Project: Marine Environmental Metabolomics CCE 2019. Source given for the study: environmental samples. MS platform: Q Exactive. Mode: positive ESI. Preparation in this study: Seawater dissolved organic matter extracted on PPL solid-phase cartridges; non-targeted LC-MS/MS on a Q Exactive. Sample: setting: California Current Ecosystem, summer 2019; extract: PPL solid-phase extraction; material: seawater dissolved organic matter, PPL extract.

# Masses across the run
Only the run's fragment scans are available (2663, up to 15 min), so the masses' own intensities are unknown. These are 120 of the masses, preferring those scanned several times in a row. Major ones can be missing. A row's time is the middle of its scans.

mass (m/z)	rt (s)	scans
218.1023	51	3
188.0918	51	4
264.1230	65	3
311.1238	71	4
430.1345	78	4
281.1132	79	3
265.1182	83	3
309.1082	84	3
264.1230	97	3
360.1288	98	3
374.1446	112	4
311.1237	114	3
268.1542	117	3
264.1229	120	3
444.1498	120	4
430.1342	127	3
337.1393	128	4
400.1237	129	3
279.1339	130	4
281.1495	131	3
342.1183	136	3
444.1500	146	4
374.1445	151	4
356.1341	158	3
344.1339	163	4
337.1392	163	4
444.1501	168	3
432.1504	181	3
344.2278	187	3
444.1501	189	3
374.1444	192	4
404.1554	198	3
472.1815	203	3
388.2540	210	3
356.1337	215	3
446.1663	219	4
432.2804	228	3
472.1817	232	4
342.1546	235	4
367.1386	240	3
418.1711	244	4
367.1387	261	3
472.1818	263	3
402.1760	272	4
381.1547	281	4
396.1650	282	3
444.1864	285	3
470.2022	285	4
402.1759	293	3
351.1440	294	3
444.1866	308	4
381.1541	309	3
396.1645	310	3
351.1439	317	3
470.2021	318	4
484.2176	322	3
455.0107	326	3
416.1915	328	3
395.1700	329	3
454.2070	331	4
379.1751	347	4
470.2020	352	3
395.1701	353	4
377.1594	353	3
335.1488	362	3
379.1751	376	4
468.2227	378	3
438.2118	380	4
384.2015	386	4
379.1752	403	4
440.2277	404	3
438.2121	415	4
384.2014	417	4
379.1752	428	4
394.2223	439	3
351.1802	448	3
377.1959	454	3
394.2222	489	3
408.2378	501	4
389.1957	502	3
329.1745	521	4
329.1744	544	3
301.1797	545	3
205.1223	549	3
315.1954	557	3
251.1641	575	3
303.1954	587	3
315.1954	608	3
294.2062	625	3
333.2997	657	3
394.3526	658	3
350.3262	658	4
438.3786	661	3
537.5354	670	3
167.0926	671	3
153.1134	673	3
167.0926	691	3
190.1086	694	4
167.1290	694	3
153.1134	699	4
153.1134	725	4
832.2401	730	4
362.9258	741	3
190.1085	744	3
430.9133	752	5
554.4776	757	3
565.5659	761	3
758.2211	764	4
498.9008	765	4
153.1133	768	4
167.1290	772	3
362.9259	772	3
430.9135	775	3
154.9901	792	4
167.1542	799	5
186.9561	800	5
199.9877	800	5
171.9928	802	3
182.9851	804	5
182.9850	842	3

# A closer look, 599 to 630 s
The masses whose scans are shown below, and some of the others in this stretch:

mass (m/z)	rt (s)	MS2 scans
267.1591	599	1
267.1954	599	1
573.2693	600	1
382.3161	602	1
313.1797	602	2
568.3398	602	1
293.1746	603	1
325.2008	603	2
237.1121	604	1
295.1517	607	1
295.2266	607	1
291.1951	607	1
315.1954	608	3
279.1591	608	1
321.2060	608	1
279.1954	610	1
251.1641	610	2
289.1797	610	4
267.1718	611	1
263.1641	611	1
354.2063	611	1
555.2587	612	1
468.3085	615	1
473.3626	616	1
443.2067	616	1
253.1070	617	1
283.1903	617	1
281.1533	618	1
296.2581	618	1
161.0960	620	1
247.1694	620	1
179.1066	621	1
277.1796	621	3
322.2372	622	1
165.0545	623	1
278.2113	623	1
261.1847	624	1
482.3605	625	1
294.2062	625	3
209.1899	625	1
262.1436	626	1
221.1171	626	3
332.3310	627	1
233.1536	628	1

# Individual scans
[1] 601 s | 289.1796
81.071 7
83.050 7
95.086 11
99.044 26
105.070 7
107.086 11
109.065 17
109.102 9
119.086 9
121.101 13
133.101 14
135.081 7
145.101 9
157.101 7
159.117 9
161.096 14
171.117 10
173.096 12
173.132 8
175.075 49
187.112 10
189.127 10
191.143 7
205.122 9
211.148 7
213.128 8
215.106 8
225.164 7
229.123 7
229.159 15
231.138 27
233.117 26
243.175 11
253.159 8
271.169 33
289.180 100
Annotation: Ion formula C18H25O3+; adduct and structure open. Likely class: Prenol lipids.
Peak formulas, by exact mass: 289.180 = precursor; 271.169 = C18H23O2+; 253.159 = C18H21O+; 243.175 = C17H23O+; 233.117 = C14H17O3+; 231.138 = C15H19O2+; 229.159 = C16H21O+; 229.123 = C15H17O2+; 225.164 = C17H21+; 215.106 = C14H15O2+; 213.128 = C15H17O+; 211.148 = C16H19+; 205.122 = C13H17O2+; 191.143 = C13H19O+; 189.127 = C13H17O+; 187.112 = C13H15O+; 175.075 = C11H11O2+; 173.132 = C13H17+; 171.117 = C13H15+; 161.096 = C11H13O+; 159.117 = C12H15+; 135.081 = C9H11O+; 121.101 = C9H13+; 119.086 = C9H11+; 109.102 = C8H13+; 109.065 = C7H9O+; 107.086 = C8H11+; 105.070 = C8H9+; 99.044 = C5H7O2+; 95.086 = C7H11+; 83.050 = C5H7O+; 81.071 = C6H9+

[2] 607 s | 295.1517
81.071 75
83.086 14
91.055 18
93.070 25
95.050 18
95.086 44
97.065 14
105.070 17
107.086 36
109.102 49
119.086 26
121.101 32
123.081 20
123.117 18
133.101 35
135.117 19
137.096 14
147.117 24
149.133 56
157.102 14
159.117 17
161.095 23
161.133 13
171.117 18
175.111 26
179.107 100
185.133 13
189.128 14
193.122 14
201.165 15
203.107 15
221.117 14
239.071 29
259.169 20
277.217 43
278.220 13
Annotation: Tentative composition C14H24NaO5+. This ion alone may not settle the call.
Peak formulas, by exact mass: 203.107 = C13H15O2+; 193.122 = C12H17O2+; 189.128 = C13H17O+; 179.107 = C11H15O2+; 175.111 = C12H15O+; 171.117 = C13H15+; 161.133 = C12H17+; 159.117 = C12H15+; 149.133 = C11H17+; 147.117 = C11H15+; 137.096 = C9H13O+; 135.117 = C10H15+; 123.117 = C9H15+; 123.081 = C8H11O+; 121.101 = C9H13+; 119.086 = C9H11+; 109.102 = C8H13+; 107.086 = C8H11+; 105.070 = C8H9+; 97.065 = C6H9O+; 95.086 = C7H11+; 95.050 = C6H7O+; 93.070 = C7H9+; 91.055 = C7H7+; 83.086 = C6H11+; 81.071 = C6H9+

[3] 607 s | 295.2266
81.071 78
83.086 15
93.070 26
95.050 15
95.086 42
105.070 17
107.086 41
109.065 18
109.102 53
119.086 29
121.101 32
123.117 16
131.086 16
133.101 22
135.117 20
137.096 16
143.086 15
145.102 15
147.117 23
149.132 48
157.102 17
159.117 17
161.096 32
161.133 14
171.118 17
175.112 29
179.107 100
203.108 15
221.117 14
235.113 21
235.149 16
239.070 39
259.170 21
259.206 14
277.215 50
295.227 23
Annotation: Ion formula C18H31O3+; adduct and structure open.
Peak formulas, by exact mass: 295.227 = precursor; 259.206 = C18H27O+; 179.107 = C11H15O2+; 161.133 = C12H17+; 161.096 = C11H13O+; 159.117 = C12H15+; 149.132 = C11H17+; 147.117 = C11H15+; 143.086 = C11H11+; 137.096 = C9H13O+; 135.117 = C10H15+; 131.086 = C10H11+; 123.117 = C9H15+; 121.101 = C9H13+; 119.086 = C9H11+; 109.102 = C8H13+; 109.065 = C7H9O+; 107.086 = C8H11+; 105.070 = C8H9+; 95.086 = C7H11+; 95.050 = C6H7O+; 93.070 = C7H9+; 83.086 = C6H11+; 81.071 = C6H9+

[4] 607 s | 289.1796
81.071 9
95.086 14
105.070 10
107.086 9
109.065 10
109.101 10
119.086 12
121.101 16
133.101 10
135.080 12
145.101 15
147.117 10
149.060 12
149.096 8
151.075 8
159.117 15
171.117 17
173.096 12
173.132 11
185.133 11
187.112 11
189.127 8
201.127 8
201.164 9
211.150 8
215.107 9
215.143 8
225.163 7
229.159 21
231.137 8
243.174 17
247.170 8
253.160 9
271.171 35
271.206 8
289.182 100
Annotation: Ion formula C18H25O3+; adduct and structure open.
Peak formulas, by exact mass: 289.182 = precursor; 271.171 = C18H23O2+; 253.160 = C18H21O+; 247.170 = C16H23O2+; 243.174 = C17H23O+; 229.159 = C16H21O+; 215.143 = C15H19O+; 215.107 = C14H15O2+; 211.150 = C16H19+; 201.164 = C15H21+; 201.127 = C14H17O+; 189.127 = C13H17O+; 187.112 = C13H15O+; 185.133 = C14H17+; 173.132 = C13H17+; 171.117 = C13H15+; 159.117 = C12H15+; 151.075 = C9H11O2+; 149.096 = C10H13O+; 149.060 = C9H9O2+; 147.117 = C11H15+; 135.080 = C9H11O+; 121.101 = C9H13+; 119.086 = C9H11+; 109.101 = C8H13+; 109.065 = C7H9O+; 107.086 = C8H11+; 105.070 = C8H9+; 95.086 = C7H11+; 81.071 = C6H9+

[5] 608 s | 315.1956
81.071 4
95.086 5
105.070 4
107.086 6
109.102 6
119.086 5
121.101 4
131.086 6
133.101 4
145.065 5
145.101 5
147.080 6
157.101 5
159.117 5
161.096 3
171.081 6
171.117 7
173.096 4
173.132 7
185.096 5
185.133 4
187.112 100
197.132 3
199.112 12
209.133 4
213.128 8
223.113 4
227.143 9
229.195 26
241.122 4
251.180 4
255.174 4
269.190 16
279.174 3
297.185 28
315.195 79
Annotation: Ion formula C20H27O3+; adduct and structure open. Likely class: Prenol lipids.
Peak formulas, by exact mass: 315.195 = precursor; 297.185 = C20H25O2+; 269.190 = C19H25O+; 255.174 = C18H23O+; 241.122 = C16H17O2+; 229.195 = C17H25+; 227.143 = C16H19O+; 213.128 = C15H17O+; 199.112 = C14H15O+; 187.112 = C13H15O+; 185.133 = C14H17+; 185.096 = C13H13O+; 173.132 = C13H17+; 171.117 = C13H15+; 171.081 = C12H11O+; 159.117 = C12H15+; 147.080 = C10H11O+; 145.065 = C10H9O+; 131.086 = C10H11+; 119.086 = C9H11+; 109.102 = C8H13+; 107.086 = C8H11+; 105.070 = C8H9+; 95.086 = C7H11+; 81.071 = C6H9+

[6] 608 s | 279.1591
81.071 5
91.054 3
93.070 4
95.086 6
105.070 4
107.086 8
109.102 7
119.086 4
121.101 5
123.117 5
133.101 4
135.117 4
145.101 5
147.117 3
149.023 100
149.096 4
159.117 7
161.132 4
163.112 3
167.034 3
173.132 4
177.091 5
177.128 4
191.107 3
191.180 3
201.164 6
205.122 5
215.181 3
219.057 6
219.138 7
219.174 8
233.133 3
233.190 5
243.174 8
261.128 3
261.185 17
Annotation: Likely formula C16H22O4 ([M+H]+, ion C16H23O4+).
Chance of each structure for C16H22O4 [M+H]+: Dibutyl phthalate, CCCCOC(=O)c1ccccc1C(=O)OCCCC (16%); Octyl hydrogen phthalate, CCCCCCCCOC(=O)c1ccccc1C(=O)O (11%); Diisobutyl phthalate, CC(C)COC(=O)c1ccccc1C(=O)OCC(C)C (9%); Di-tert-butyl phthalate, CC(C)(C)OC(=O)c1ccccc1C(=O)OC(C)(C)C (8%); MEHP, CCCCC(CC)COC(=O)c1ccccc1C(=O)O (5%); other (51%)
Peak formulas, by exact mass: 219.138 = C14H19O2+; 201.164 = C15H21+; 177.128 = C12H17O+; 177.091 = C11H13O2+; 159.117 = C12H15+; 149.096 = C10H13O+; 149.023 = C8H5O3+; 123.117 = C9H15+; 121.101 = C9H13+; 109.102 = C8H13+; 107.086 = C8H11+; 95.086 = C7H11+; 93.070 = C7H9+; 81.071 = C6H9+

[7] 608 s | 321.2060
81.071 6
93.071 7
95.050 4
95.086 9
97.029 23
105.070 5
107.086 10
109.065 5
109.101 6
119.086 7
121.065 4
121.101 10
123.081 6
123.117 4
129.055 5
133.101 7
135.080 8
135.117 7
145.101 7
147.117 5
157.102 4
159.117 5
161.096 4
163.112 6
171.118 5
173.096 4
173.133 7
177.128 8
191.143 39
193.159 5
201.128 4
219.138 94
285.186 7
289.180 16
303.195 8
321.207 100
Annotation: Ion formula C19H29O4+; adduct and structure open.
Peak formulas, by exact mass: 321.207 = precursor; 303.195 = C19H27O3+; 289.180 = C18H25O3+; 285.186 = C19H25O2+; 219.138 = C14H19O2+; 201.128 = C14H17O+; 193.159 = C13H21O+; 191.143 = C13H19O+; 177.128 = C12H17O+; 173.133 = C13H17+; 171.118 = C13H15+; 163.112 = C11H15O+; 161.096 = C11H13O+; 159.117 = C12H15+; 147.117 = C11H15+; 135.117 = C10H15+; 135.080 = C9H11O+; 129.055 = C6H9O3+; 123.117 = C9H15+; 123.081 = C8H11O+; 121.101 = C9H13+; 121.065 = C8H9O+; 119.086 = C9H11+; 109.101 = C8H13+; 109.065 = C7H9O+; 107.086 = C8H11+; 105.070 = C8H9+; 97.029 = C5H5O2+; 95.086 = C7H11+; 95.050 = C6H7O+; 93.071 = C7H9+; 81.071 = C6H9+

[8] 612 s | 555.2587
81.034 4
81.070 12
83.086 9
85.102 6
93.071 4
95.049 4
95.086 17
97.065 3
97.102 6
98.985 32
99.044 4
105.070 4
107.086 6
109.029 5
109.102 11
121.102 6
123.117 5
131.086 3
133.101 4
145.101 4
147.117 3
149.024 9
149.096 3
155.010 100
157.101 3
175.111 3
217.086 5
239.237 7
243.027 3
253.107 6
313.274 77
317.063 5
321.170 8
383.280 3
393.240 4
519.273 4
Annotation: Fragments with one fitting formula: 123.117 C9H15+, 121.102 C9H13+, 109.102 C8H13+, 109.029 C6H5O2+, 107.086 C8H11+, 97.102 C7H13+, 95.086 C7H11+, 85.102 C6H13+, 83.086 C6H11+, 81.070 C6H9+.

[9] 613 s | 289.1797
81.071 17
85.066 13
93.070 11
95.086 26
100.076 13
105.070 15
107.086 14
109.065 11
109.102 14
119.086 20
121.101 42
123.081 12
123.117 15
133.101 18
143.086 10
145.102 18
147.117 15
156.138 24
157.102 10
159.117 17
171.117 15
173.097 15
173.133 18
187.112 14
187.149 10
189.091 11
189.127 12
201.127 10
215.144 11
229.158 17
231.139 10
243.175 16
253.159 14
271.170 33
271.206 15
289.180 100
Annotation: Ion formula C18H25O3+; adduct and structure open.
Peak formulas, by exact mass: 289.180 = precursor; 271.170 = C18H23O2+; 253.159 = C18H21O+; 243.175 = C17H23O+; 231.139 = C15H19O2+; 215.144 = C15H19O+; 201.127 = C14H17O+; 189.127 = C13H17O+; 189.091 = C12H13O2+; 187.149 = C14H19+; 187.112 = C13H15O+; 173.133 = C13H17+; 171.117 = C13H15+; 159.117 = C12H15+; 147.117 = C11H15+; 143.086 = C11H11+; 123.117 = C9H15+; 123.081 = C8H11O+; 121.101 = C9H13+; 119.086 = C9H11+; 109.102 = C8H13+; 109.065 = C7H9O+; 107.086 = C8H11+; 105.070 = C8H9+; 95.086 = C7H11+; 93.070 = C7H9+; 85.066 = C5H9O+; 81.071 = C6H9+

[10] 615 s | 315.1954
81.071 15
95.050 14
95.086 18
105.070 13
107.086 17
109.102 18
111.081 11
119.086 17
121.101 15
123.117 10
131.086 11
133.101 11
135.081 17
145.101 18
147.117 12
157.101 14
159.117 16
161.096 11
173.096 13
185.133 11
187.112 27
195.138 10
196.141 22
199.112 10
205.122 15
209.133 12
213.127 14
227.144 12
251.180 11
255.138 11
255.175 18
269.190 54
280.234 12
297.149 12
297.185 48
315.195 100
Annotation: Ion formula C20H27O3+; adduct and structure open.
Peak formulas, by exact mass: 315.195 = precursor; 297.185 = C20H25O2+; 269.190 = C19H25O+; 255.175 = C18H23O+; 255.138 = C17H19O2+; 251.180 = C19H23+; 227.144 = C16H19O+; 209.133 = C16H17+; 205.122 = C13H17O2+; 199.112 = C14H15O+; 195.138 = C12H19O2+; 187.112 = C13H15O+; 185.133 = C14H17+; 161.096 = C11H13O+; 159.117 = C12H15+; 147.117 = C11H15+; 135.081 = C9H11O+; 131.086 = C10H11+; 123.117 = C9H15+; 121.101 = C9H13+; 119.086 = C9H11+; 111.081 = C7H11O+; 109.102 = C8H13+; 107.086 = C8H11+; 105.070 = C8H9+; 95.086 = C7H11+; 95.050 = C6H7O+; 81.071 = C6H9+

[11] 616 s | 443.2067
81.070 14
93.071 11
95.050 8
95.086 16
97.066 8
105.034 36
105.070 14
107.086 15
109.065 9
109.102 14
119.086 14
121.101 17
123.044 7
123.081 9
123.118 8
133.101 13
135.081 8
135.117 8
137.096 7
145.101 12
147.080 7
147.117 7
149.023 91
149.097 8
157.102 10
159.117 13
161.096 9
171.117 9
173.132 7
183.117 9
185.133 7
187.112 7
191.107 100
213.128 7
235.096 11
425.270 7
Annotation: Tentative composition C25H31O7+.
Peak formulas, by exact mass: 235.096 = C13H15O4+; 213.128 = C15H17O+; 191.107 = C12H15O2+; 187.112 = C13H15O+; 185.133 = C14H17+; 183.117 = C14H15+; 173.132 = C13H17+; 171.117 = C13H15+; 161.096 = C11H13O+; 159.117 = C12H15+; 149.097 = C10H13O+; 149.023 = C8H5O3+; 147.117 = C11H15+; 147.080 = C10H11O+; 137.096 = C9H13O+; 135.117 = C10H15+; 135.081 = C9H11O+; 123.118 = C9H15+; 123.081 = C8H11O+; 123.044 = C7H7O2+; 121.101 = C9H13+; 119.086 = C9H11+; 109.102 = C8H13+; 109.065 = C7H9O+; 107.086 = C8H11+; 105.070 = C8H9+; 105.034 = C7H5O+; 97.066 = C6H9O+; 95.086 = C7H11+; 95.050 = C6H7O+; 93.071 = C7H9+; 81.070 = C6H9+

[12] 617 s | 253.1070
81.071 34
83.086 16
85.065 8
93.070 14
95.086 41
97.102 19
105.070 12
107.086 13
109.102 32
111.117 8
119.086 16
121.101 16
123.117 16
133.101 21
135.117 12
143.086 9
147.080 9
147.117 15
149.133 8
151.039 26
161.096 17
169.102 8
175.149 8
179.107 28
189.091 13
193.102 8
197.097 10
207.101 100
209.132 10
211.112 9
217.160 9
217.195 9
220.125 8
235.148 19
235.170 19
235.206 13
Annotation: Likely formula C13H16O5 ([M+H]+, ion C13H17O5+).
Peak formulas, by exact mass: 207.101 = C12H15O3+; 189.091 = C12H13O2+; 179.107 = C11H15O2+; 161.096 = C11H13O+; 151.039 = C8H7O3+; 147.117 = C11H15+; 147.080 = C10H11O+; 143.086 = C11H11+; 135.117 = C10H15+; 123.117 = C9H15+; 121.101 = C9H13+; 119.086 = C9H11+; 109.102 = C8H13+; 107.086 = C8H11+; 105.070 = C8H9+; 97.102 = C7H13+; 95.086 = C7H11+; 93.070 = C7H9+; 85.065 = C5H9O+; 83.086 = C6H11+; 81.071 = C6H9+

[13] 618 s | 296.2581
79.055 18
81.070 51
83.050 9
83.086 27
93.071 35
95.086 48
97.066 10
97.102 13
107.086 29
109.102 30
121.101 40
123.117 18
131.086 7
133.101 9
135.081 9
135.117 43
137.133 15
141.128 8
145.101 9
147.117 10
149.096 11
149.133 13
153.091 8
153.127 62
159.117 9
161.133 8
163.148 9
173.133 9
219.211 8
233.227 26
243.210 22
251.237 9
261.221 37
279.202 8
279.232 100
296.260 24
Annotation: Ion formula C18H34NO2+; adduct and structure open.
Peak formulas, by exact mass: 296.260 = precursor; 279.232 = C18H31O2+; 261.221 = C18H29O+; 251.237 = C17H31O+; 233.227 = C17H29+; 219.211 = C16H27+; 163.148 = C12H19+; 161.133 = C12H17+; 159.117 = C12H15+; 153.127 = C10H17O+; 153.091 = C9H13O2+; 149.133 = C11H17+; 149.096 = C10H13O+; 147.117 = C11H15+; 141.128 = C9H17O+; 137.133 = C10H17+; 135.117 = C10H15+; 135.081 = C9H11O+; 131.086 = C10H11+; 123.117 = C9H15+; 121.101 = C9H13+; 109.102 = C8H13+; 107.086 = C8H11+; 97.102 = C7H13+; 97.066 = C6H9O+; 95.086 = C7H11+; 93.071 = C7H9+; 83.086 = C6H11+; 83.050 = C5H7O+; 81.070 = C6H9+; 79.055 = C6H7+

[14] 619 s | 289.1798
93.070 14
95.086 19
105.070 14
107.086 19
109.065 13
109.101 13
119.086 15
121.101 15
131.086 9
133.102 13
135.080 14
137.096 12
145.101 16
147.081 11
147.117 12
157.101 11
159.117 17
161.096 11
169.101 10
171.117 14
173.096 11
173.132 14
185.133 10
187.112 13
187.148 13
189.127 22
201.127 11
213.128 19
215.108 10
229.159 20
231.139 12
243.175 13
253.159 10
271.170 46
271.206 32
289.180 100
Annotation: Ion formula C18H25O3+; adduct and structure open.
Chance of each structure for C18H24O3 [M+H]+: CC(=O)C=CC=C(C)C=CC1=C(C)C(=O)C(O)CC1(C)C (30%); other (70%)
Peak formulas, by exact mass: 289.180 = precursor; 271.170 = C18H23O2+; 253.159 = C18H21O+; 243.175 = C17H23O+; 231.139 = C15H19O2+; 229.159 = C16H21O+; 215.108 = C14H15O2+; 213.128 = C15H17O+; 201.127 = C14H17O+; 189.127 = C13H17O+; 187.148 = C14H19+; 187.112 = C13H15O+; 185.133 = C14H17+; 173.132 = C13H17+; 171.117 = C13H15+; 169.101 = C13H13+; 161.096 = C11H13O+; 159.117 = C12H15+; 147.117 = C11H15+; 147.081 = C10H11O+; 137.096 = C9H13O+; 135.080 = C9H11O+; 131.086 = C10H11+; 121.101 = C9H13+; 119.086 = C9H11+; 109.101 = C8H13+; 109.065 = C7H9O+; 107.086 = C8H11+; 105.070 = C8H9+; 95.086 = C7H11+; 93.070 = C7H9+

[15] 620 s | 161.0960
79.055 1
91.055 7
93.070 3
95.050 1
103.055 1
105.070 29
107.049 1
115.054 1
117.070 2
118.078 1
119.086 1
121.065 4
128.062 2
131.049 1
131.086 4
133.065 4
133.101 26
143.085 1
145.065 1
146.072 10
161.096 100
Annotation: Ion formula C11H13O+; adduct and structure open.
Chance of each structure: 2,8-dimethyl-3,4-dihydro-2H-chromen-4-ol, Cc1cccc2c1OC(C)CC2O as [M+H-H2O]+ (4%); 2,6-dimethyl-2H-chromene, Cc1ccc2c(c1)C=CC(C)O2 as [M+H]+ (3%); 2,7-dimethyl-2H-chromene, Cc1ccc2c(c1)OC(C)C=C2 as [M+H]+ (3%); Cc1ccc2c(c1)C(O)C(C)CO2 as [M+H-H2O]+ (in silico) (3%); other (87%)
Peak formulas, by exact mass: 161.096 = precursor; 146.072 = C10H10O+•; 145.065 = C10H9O+; 143.085 = C11H11+; 133.065 = C9H9O+; 131.086 = C10H11+; 121.065 = C8H9O+; 117.070 = C9H9+; 115.054 = C9H7+; 105.070 = C8H9+; 93.070 = C7H9+; 91.055 = C7H7+; 79.055 = C6H7+

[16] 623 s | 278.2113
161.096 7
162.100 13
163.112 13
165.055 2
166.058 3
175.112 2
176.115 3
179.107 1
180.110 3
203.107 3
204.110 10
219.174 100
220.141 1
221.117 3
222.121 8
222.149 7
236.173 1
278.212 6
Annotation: Ion formula C17H28NO2+; adduct and structure open. Likely class: Benzene and substituted derivatives.
Peak formulas, by exact mass: 278.212 = precursor; 222.149 = C13H20NO2+; 219.174 = C15H23O+; 163.112 = C11H15O+; 161.096 = C11H13O+

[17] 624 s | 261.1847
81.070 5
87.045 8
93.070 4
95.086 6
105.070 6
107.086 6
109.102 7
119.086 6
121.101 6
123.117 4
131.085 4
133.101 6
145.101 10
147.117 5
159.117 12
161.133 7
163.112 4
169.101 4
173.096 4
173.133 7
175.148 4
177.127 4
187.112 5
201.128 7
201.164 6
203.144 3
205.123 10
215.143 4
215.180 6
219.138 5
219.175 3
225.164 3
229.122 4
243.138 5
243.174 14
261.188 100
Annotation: Mass differences fit H2O to 243.174, CH2O2 to 215.180, C4H8 to 205.123, C2H4O2 to 201.164. Formula candidates: C17H25O2+ 0.94. Under C17H25O2+: peaks explained: 243.174 C17H23O+, 225.164 C17H21+, 219.175 C15H23O+, 219.138 C14H19O2+, 215.180 C16H23+, 215.143 C15H19O+, 205.123 C13H17O2+, 203.144 C14H19O+, 201.164 C15H21+, 201.128 C14H17O+, 187.112 C13H15O+, 177.127 C12H17O+, 175.148 C13H19+, 173.133 C13H17+, 163.112 C11H15O+, 161.133 C12H17+, 159.117 C12H15+, 147.117 C11H15+, 131.085 C10H11+, 123.117 C9H15+, 121.101 C9H13+, 119.086 C9H11+, 109.102 C8H13+, 107.086 C8H11+, 105.070 C8H9+, 95.086 C7H11+, 93.070 C7H9+, 87.045 C4H7O2+, 81.070 C6H9+.

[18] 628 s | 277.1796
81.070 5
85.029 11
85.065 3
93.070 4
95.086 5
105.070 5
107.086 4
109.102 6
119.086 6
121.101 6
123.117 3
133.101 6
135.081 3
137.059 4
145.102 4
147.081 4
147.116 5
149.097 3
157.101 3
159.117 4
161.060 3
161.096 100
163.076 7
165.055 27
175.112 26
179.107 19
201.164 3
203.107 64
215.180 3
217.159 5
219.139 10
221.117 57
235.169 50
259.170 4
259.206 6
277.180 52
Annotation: Ion formula C17H25O3+; adduct and structure open.
Peak formulas, by exact mass: 277.180 = precursor; 235.169 = C15H23O2+; 221.117 = C13H17O3+; 219.139 = C14H19O2+; 217.159 = C15H21O+; 203.107 = C13H15O2+; 179.107 = C11H15O2+; 175.112 = C12H15O+; 165.055 = C9H9O3+; 163.076 = C10H11O2+; 161.096 = C11H13O+; 159.117 = C12H15+; 147.116 = C11H15+; 137.059 = C8H9O2+; 121.101 = C9H13+; 119.086 = C9H11+; 109.102 = C8H13+; 105.070 = C8H9+; 95.086 = C7H11+; 93.070 = C7H9+; 85.029 = C4H5O2+; 81.070 = C6H9+

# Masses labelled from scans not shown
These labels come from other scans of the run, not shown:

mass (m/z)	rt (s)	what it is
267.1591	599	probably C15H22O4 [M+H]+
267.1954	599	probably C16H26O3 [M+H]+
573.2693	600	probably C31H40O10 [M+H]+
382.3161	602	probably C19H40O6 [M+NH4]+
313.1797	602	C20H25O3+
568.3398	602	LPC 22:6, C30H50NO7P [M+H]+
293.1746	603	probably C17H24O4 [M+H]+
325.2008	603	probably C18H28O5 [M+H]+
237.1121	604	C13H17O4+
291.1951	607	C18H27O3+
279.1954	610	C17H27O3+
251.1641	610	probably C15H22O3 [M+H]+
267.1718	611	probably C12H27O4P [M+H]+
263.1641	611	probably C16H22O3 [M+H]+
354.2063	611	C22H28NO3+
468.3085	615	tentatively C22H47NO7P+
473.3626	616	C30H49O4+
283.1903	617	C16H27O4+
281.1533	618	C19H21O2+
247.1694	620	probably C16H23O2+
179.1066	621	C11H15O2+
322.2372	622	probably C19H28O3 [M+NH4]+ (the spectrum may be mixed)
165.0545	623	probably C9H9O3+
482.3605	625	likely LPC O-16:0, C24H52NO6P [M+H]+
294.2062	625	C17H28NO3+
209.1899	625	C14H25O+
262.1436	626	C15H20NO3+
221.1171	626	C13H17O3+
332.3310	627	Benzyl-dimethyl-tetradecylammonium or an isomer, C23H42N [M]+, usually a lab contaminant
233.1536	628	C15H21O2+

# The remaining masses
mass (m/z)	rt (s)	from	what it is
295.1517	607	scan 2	tentatively C14H24NaO5+
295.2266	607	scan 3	C18H31O3+
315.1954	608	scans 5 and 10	C20H27O3+
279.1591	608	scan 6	probably C16H22O4 [M+H]+
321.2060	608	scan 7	C19H29O4+
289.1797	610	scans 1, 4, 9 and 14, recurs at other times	C18H25O3+ (perhaps background, or a peak's tail)
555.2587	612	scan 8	not assigned
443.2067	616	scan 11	tentatively C25H31O7+
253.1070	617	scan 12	probably C13H16O5 [M+H]+
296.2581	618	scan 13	C18H34NO2+
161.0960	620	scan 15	C11H13O+
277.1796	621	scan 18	C17H25O3+
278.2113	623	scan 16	C17H28NO2+
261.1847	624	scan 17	not assigned